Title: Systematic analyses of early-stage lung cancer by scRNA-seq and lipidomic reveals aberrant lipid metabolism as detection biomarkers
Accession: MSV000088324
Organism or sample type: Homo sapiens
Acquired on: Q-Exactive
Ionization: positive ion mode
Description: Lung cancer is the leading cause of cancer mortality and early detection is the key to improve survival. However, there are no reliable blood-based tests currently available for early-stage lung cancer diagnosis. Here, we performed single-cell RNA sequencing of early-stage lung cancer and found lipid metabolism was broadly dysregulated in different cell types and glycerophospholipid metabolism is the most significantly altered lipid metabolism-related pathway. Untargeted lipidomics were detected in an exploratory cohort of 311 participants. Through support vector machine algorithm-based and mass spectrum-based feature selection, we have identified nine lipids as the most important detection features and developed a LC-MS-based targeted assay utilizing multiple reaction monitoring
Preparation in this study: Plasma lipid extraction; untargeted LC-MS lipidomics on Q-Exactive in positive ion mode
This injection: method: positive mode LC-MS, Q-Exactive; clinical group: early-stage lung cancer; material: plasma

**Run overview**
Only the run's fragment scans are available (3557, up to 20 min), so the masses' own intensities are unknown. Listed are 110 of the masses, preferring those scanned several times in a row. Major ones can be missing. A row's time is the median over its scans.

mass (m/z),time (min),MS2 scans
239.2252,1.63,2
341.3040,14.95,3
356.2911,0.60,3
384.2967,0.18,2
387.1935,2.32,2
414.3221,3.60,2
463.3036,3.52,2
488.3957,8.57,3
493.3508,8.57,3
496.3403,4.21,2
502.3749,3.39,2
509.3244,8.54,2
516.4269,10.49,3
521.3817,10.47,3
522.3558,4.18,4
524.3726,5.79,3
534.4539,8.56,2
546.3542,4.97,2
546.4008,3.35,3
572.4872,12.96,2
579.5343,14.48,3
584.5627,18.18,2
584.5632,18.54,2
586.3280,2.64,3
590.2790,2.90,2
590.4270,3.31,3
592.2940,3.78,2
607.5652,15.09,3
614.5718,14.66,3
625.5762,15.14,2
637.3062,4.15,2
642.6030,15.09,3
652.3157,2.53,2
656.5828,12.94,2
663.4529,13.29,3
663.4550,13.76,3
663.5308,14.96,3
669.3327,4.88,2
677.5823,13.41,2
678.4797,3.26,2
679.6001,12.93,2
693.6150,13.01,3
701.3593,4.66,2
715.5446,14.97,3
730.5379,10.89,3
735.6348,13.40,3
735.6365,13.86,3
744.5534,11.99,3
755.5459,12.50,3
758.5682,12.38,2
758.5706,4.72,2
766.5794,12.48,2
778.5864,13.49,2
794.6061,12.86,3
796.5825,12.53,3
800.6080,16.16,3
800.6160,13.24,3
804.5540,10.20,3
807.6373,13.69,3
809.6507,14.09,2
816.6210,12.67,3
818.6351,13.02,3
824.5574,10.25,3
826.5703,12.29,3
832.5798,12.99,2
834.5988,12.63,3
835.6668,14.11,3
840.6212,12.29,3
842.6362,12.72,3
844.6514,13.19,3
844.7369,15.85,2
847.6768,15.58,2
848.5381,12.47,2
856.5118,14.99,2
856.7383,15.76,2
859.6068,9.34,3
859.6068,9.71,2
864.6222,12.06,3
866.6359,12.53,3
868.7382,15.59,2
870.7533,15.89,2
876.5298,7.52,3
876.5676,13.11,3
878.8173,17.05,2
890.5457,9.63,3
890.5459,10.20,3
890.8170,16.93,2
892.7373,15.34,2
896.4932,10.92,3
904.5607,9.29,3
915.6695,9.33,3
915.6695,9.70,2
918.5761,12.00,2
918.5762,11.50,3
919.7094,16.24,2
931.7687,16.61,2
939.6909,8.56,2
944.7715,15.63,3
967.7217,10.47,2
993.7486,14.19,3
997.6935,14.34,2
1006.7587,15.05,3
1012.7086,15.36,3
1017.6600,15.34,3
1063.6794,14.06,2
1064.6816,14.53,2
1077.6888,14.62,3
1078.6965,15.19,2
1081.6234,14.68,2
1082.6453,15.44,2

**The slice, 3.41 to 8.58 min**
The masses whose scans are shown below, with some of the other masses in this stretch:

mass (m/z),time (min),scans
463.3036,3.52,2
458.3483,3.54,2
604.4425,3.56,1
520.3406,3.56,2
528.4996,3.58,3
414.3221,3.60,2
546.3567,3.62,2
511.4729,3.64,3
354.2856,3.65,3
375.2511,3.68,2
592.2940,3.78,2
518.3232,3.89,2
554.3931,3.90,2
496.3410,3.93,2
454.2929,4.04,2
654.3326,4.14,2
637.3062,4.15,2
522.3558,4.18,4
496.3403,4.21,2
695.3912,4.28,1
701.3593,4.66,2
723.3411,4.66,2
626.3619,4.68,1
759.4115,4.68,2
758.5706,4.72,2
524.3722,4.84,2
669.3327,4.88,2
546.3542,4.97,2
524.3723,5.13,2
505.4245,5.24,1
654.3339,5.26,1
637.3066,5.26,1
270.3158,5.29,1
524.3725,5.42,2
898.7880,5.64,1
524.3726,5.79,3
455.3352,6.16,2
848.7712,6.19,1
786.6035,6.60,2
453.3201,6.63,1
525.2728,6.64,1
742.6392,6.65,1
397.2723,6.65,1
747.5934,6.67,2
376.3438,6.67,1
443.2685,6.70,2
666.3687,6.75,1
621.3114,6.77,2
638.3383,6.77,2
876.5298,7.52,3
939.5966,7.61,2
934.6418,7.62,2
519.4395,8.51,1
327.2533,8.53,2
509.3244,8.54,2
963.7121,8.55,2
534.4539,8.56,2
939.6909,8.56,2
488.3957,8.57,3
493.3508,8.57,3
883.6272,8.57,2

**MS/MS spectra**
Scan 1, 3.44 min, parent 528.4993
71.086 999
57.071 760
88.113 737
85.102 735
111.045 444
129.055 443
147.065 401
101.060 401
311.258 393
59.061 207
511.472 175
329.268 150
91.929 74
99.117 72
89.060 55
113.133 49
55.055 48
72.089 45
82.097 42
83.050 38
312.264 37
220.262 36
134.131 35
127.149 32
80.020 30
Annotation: The ion is C32H66NO4+. Class: Fatty Acyls.
Peak formulas, by exact mass:
- 55.055 C4H7+
- 57.071 C4H9+
- 71.086 C5H11+
- 85.102 C6H13+
- 99.117 C7H15+
- 101.060 C5H9O2+
- 111.045 C6H7O2+
- 113.133 C8H17+
- 129.055 C6H9O3+
- 147.065 C6H11O4+
- 329.268 C19H37O4+
- 511.472 C32H63O4+

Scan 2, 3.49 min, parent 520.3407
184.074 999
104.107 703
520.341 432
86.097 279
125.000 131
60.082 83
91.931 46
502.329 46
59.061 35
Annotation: Fragments are those of a lysophosphatidylcholine. Mass fits LPC 18:2, C26H50NO7P, as [M+H]+.
Peak formulas, by exact mass:
- 60.082 C3H10N+
- 86.097 C5H12N+
- 104.107 C5H14NO+
- 125.000 C2H6O4P+
- 184.074 C5H15NO4P+
- 502.329 C26H49NO6P+
- 520.341 C26H51NO7P+ precursor

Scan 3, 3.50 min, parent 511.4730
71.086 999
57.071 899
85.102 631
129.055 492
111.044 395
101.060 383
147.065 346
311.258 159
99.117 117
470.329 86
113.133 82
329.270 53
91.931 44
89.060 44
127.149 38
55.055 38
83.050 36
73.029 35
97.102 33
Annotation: The ion is C32H63O4+. Class: Fatty Acyls.
Peak formulas, by exact mass:
- 57.071 C4H9+
- 71.086 C5H11+
- 85.102 C6H13+
- 99.117 C7H15+
- 101.060 C5H9O2+
- 111.044 C6H7O2+
- 113.133 C8H17+
- 129.055 C6H9O3+
- 147.065 C6H11O4+
- 311.258 C19H35O3+
- 329.270 C19H37O4+

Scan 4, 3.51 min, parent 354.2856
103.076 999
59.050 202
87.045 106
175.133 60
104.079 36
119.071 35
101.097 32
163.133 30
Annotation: Likely formula C17H36O6 ([M+NH4]+, ion C17H40NO6+). Class: Organooxygen compounds.
Ranked candidates for C17H36O6 [M+NH4]+:
- CCCCOCCOCCOCOCCOCCOCCCC (0.42)
- not listed (0.58)
Peak formulas, by exact mass:
- 59.050 C3H7O+
- 87.045 C4H7O2+
- 103.076 C5H11O2+
- 175.133 C9H19O3+

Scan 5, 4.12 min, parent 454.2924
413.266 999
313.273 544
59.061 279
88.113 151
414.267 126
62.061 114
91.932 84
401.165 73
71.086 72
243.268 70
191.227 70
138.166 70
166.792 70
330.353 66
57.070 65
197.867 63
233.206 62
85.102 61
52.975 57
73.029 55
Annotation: The ion is C21H45NO7P+. Class: Glycerophospholipids.
Peak formulas, by exact mass:
- 57.070 C4H9+
- 62.061 C2H8NO+
- 71.086 C5H11+
- 73.029 C3H5O2+
- 85.102 C6H13+
- 88.113 C5H14N+
- 243.268 C16H35O+
- 313.273 C19H37O3+
- 413.266 C19H42O7P+

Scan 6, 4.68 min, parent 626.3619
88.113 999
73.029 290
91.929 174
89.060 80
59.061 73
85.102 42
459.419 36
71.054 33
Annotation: Fragments with one fitting formula: 89.060 C4H9O2+, 88.113 C5H14N+, 73.029 C3H5O2+, 59.061 C2H7N2+. No confident formula. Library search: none.

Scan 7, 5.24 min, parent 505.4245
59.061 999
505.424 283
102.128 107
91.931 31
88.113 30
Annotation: Best ion formula, uncertain: C30H58NaO4+. Another ion of the same compound would help confirm this. Much of the strong signal is not assigned to this ion.

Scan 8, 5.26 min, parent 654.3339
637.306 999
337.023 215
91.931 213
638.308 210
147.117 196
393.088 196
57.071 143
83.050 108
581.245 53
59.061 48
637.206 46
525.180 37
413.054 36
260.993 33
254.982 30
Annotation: [M+NH4]+ of C33H50O8P2; best candidate, uncertain: CC(C)(C)c1ccc(OP2(=O)OCC3(CO2)COP(=O)(Oc2ccc(C(C)(C)C)cc2C(C)(C)C)OC3)c(C(C)(C)C)c1.
Ranked candidates for C33H50O8P2 [M+NH4]+:
- CC(C)(C)c1ccc(OP2(=O)OCC3(CO2)COP(=O)(Oc2ccc(C(C)(C)C)cc2C(C)(C)C)OC3)c(C(C)(C)C)c1 (0.61)
- not listed (0.39)
Peak formulas, by exact mass:
- 57.071 C4H9+
- 83.050 C5H7O+
- 147.117 C11H15+
- 393.088 C15H23O8P2+
- 581.245 C29H43O8P2+
- 637.306 C33H51O8P2+

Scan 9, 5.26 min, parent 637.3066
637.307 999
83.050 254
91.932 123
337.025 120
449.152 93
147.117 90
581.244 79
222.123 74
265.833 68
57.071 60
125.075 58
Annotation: Elutes with scan 8, and the two masses fit one molecule, C33H50O8P2, as [M+NH4]+ there and [M+H]+ here. From this scan alone: Best ion formula, uncertain: C23H46N6NaO13+.
Peak formulas, by exact mass:
- 57.071 C4H9+
- 83.050 C5H7O+
- 147.117 C11H15+
- 222.123 C9H17N3NaO2+
- 581.244 C19H38N6NaO13+
- 637.307 C23H46N6NaO13+ precursor

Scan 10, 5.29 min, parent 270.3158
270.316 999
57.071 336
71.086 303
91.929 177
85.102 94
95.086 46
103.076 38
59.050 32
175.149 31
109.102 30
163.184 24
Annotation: The ion is C18H40N+. Class: Organonitrogen compounds.
Peak formulas, by exact mass:
- 57.071 C4H9+
- 71.086 C5H11+
- 85.102 C6H13+
- 270.316 C18H40N+ precursor

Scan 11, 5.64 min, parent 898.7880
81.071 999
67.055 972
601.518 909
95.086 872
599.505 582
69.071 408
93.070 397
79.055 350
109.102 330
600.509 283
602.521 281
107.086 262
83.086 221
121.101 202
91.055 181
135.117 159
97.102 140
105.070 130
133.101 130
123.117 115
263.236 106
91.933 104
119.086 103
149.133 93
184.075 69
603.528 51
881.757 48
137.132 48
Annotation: The ion is C57H104NO6+. Class: Glycerolipids.
Peak formulas, by exact mass:
- 67.055 C5H7+
- 69.071 C5H9+
- 79.055 C6H7+
- 81.071 C6H9+
- 83.086 C6H11+
- 91.055 C7H7+
- 93.070 C7H9+
- 95.086 C7H11+
- 97.102 C7H13+
- 105.070 C8H9+
- 107.086 C8H11+
- 109.102 C8H13+
- 119.086 C9H11+
- 121.101 C9H13+
- 123.117 C9H15+
- 133.101 C10H13+
- 135.117 C10H15+
- 137.132 C10H17+
- 149.133 C11H17+
- 599.505 C39H67O4+
- 601.518 C39H69O4+
- 881.757 C57H101O6+

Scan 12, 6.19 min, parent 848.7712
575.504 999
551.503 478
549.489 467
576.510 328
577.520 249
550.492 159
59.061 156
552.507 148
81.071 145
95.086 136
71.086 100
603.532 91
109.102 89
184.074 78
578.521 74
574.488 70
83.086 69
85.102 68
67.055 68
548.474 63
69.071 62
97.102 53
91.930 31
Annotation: Best ion formula, uncertain: C48H102N3O8+. Another ion of the same compound would help confirm this.
Peak formulas, by exact mass:
- 59.061 C2H7N2+
- 67.055 C5H7+
- 69.071 C5H9+
- 71.086 C5H11+
- 81.071 C6H9+
- 83.086 C6H11+
- 85.102 C6H13+
- 95.086 C7H11+
- 97.102 C7H13+
- 109.102 C8H13+
- 549.489 C30H65N2O6+
- 575.504 C32H67N2O6+
- 577.520 C32H69N2O6+
- 603.532 C34H71N2O6+

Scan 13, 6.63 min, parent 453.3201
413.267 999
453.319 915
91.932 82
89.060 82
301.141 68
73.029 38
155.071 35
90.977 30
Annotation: Best ion formula, uncertain: C24H46NaO6+. A better scan would help confirm this. Much of the strong signal is not assigned to this ion.

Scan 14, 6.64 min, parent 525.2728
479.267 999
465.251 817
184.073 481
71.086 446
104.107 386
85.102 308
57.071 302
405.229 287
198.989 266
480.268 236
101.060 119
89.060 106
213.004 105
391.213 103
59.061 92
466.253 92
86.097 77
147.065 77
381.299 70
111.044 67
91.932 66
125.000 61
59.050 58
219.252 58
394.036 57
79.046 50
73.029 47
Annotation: Mass differences fit CH2O2 to 479.267, C2H4O2 to 465.251. Fragments with one fitting formula: 104.107 C5H14NO+, 89.060 C4H9O2+, 86.097 C5H12N+, 85.102 C6H13+, 71.086 C5H11+, 59.061 C2H7N2+, 59.050 C3H7O+, 57.071 C4H9+. Possible markers: 104.107 (choline). No confident formula. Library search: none.

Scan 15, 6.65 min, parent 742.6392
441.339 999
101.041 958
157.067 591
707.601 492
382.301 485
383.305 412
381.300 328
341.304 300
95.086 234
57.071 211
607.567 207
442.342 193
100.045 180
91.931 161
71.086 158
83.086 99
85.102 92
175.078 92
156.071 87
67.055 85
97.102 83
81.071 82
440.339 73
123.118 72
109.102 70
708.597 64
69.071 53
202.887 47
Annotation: Mass differences fit H2O + NH3 to 707.601. Fragments with one fitting formula: 123.118 C9H15+, 109.102 C8H13+, 97.102 C7H13+, 95.086 C7H11+, 85.102 C6H13+, 83.086 C6H11+, 81.071 C6H9+, 71.086 C5H11+, 69.071 C5H9+, 67.055 C5H7+, 57.071 C4H9+. No confident formula. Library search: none.

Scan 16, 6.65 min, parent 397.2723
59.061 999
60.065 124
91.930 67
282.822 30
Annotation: The ion is C21H42KO4+. Another ion of the same compound would help confirm this. Much of the strong signal is not assigned to this ion.

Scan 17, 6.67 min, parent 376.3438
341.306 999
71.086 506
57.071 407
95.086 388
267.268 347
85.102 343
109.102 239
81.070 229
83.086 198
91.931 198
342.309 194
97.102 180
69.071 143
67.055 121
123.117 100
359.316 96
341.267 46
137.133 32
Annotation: C21H42O4, [M+NH4]+: MG 18:0 or an isomer (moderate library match).
Peak formulas, by exact mass:
- 71.086 C5H11+
- 81.070 C6H9+
- 83.086 C6H11+
- 85.102 C6H13+
- 95.086 C7H11+
- 97.102 C7H13+
- 109.102 C8H13+
- 123.117 C9H15+
- 137.133 C10H17+
- 267.268 C18H35O+
- 341.306 C21H41O3+

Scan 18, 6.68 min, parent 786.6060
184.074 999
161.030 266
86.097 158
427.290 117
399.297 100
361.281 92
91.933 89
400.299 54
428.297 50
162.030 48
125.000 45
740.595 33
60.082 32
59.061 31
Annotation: The ion is C44H85NO8P+.
Peak formulas, by exact mass:
- 86.097 C5H12N+
- 125.000 C2H6O4P+
- 184.074 C5H15NO4P+

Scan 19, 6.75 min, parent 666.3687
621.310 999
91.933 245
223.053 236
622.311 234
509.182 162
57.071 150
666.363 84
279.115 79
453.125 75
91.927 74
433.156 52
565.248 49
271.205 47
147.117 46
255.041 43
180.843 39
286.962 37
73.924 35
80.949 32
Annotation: Mass differences fit C2H7N to 621.310. Fragments with one fitting formula: 57.071 C4H9+. No confident formula. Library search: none.

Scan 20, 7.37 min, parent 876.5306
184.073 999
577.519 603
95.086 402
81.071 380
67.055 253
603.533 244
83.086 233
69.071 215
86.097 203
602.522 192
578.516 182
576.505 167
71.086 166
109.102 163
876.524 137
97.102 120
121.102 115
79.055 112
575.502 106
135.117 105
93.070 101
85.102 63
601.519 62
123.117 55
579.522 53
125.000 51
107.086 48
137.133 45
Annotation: Fragments with one fitting formula: 135.117 C10H15+, 123.117 C9H15+, 121.102 C9H13+, 109.102 C8H13+, 97.102 C7H13+, 95.086 C7H11+, 93.070 C7H9+, 86.097 C5H12N+, 85.102 C6H13+, 83.086 C6H11+, 81.071 C6H9+, 79.055 C6H7+, 71.086 C5H11+, 69.071 C5H9+, 67.055 C5H7+. No confident formula. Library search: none.

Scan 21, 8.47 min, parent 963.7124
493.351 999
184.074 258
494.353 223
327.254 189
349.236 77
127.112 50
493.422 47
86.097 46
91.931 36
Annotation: The ion is C54H100NaO12+. Class: Glycerolipids.
Peak formulas, by exact mass:
- 127.112 C8H15O+
- 349.236 C19H34NaO4+
- 493.422 C29H58NaO4+

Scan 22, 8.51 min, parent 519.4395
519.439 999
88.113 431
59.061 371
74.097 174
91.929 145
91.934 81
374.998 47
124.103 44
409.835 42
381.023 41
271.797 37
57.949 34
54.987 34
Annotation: The ion is C31H60NaO4+. Another ion of the same compound would help confirm this. Much of the strong signal is not assigned to this ion.

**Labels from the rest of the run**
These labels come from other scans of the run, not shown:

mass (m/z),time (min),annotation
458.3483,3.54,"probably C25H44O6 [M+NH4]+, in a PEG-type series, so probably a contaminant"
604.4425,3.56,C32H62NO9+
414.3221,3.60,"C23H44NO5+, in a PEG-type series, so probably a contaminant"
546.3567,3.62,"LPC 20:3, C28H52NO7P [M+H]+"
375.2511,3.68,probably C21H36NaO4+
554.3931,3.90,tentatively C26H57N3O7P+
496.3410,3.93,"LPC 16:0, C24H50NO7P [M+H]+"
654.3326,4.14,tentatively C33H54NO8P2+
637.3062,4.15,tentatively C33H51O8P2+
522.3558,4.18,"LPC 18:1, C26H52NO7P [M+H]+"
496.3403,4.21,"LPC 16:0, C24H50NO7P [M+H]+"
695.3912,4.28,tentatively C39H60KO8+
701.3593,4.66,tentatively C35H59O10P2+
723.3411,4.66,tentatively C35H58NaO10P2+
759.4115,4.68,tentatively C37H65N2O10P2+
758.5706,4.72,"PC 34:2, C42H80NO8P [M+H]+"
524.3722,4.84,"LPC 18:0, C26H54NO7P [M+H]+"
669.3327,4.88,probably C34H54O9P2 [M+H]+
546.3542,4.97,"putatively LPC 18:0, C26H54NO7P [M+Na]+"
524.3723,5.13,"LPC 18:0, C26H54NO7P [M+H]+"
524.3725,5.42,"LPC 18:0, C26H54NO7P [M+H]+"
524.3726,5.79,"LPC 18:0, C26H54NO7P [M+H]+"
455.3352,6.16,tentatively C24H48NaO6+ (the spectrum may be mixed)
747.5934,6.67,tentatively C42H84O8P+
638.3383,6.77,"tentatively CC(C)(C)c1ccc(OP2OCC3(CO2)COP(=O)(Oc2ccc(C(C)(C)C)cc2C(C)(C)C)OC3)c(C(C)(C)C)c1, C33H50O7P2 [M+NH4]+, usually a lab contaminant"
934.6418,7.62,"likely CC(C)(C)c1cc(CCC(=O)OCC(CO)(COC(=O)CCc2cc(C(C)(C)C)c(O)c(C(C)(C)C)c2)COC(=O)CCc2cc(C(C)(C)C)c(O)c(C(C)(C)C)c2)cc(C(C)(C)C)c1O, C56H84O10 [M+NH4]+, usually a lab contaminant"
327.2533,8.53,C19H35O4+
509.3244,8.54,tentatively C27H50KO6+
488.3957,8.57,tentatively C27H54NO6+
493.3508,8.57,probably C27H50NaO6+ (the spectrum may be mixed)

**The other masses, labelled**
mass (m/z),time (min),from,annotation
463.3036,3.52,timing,"probably [M+Na]+ of the molecule that gives 458.3483 (C25H44O6), in a PEG-type series, so probably a contaminant"
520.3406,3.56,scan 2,"LPC 18:2, C26H50NO7P [M+H]+"
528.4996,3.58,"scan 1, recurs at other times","C32H66NO4+ (perhaps background, or a peak's tail)"
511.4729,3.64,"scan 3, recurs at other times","C32H63O4+ (perhaps background, or a peak's tail)"
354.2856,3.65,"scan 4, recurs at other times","probably C17H36O6 [M+NH4]+ (perhaps background, or a peak's tail)"
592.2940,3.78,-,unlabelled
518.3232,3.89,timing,probably [M+Na]+ of the molecule that gives 496.3410 (LPC 16:0)
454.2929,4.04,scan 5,C21H45NO7P+
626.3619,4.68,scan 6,unlabelled
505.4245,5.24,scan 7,tentatively C30H58NaO4+ (the spectrum may be mixed)
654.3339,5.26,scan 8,"tentatively CC(C)(C)c1ccc(OP2(=O)OCC3(CO2)COP(=O)(Oc2ccc(C(C)(C)C)cc2C(C)(C)C)OC3)c(C(C)(C)C)c1, C33H50O8P2 [M+NH4]+, usually a lab contaminant"
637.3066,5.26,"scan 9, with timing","tentatively C23H46N6NaO13+, though it may just be [M+H]+ of the molecule that gives 654.3339 (C33H50O8P2), usually a lab contaminant"
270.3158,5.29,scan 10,C18H40N+
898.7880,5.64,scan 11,C57H104NO6+
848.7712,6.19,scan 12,tentatively C48H102N3O8+
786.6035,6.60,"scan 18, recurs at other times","C44H85NO8P+ (perhaps background, or a peak's tail)"
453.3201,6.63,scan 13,tentatively C24H46NaO6+ (the spectrum may be mixed)
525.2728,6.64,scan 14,unlabelled
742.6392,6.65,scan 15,unlabelled
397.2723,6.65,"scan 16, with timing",probably [M+K]+ of the molecule that gives 376.3438 (tentatively MG 18:0 or an isomer)
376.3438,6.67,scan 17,"tentatively MG 18:0 or an isomer, C21H42O4 [M+NH4]+"
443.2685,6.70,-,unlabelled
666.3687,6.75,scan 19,unlabelled
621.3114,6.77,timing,"probably [M+H]+ of the molecule that gives 638.3383 (C33H50O7P2), usually a lab contaminant"
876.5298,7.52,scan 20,unlabelled
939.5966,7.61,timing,"probably [M+Na]+ of the molecule that gives 934.6418 (C56H84O10), usually a lab contaminant"
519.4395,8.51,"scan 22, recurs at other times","probably C31H60NaO4+ (the spectrum may be mixed) (perhaps background, or a peak's tail)"
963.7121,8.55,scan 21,C54H100NaO12+
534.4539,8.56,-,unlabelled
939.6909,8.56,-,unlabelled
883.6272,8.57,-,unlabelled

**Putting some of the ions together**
- At 3.54 min, 2 masses probably come from one molecule, C25H44O6, in a PEG-type series, so probably a contaminant: 458.3483 [M+NH4]+ and 463.3036 [M+Na]+.
- At 3.93 min, 2 masses probably come from one molecule, LPC 16:0 (C24H50NO7P): 496.3410 [M+H]+ and 518.3232 [M+Na]+.
- At 6.67 min, 2 masses probably come from one molecule, tentatively MG 18:0 or an isomer (C21H42O4): 376.3438 [M+NH4]+ and 397.2723 [M+K]+.
- At 6.77 min, 2 masses probably come from one molecule, tentatively CC(C)(C)c1ccc(OP2OCC3(CO2)COP(=O)(Oc2ccc(C(C)(C)C)cc2C(C)(C)C)OC3)c(C(C)(C)C)c1 (C33H50O7P2), usually a lab contaminant: 638.3383 [M+NH4]+ and 621.3114 [M+H]+.
- At 7.62 min, 2 masses probably come from one molecule, likely CC(C)(C)c1cc(CCC(=O)OCC(CO)(COC(=O)CCc2cc(C(C)(C)C)c(O)c(C(C)(C)C)c2)COC(=O)CCc2cc(C(C)(C)C)c(O)c(C(C)(C)C)c2)cc(C(C)(C)C)c1O (C56H84O10), usually a lab contaminant: 934.6418 [M+NH4]+ and 939.5966 [M+Na]+.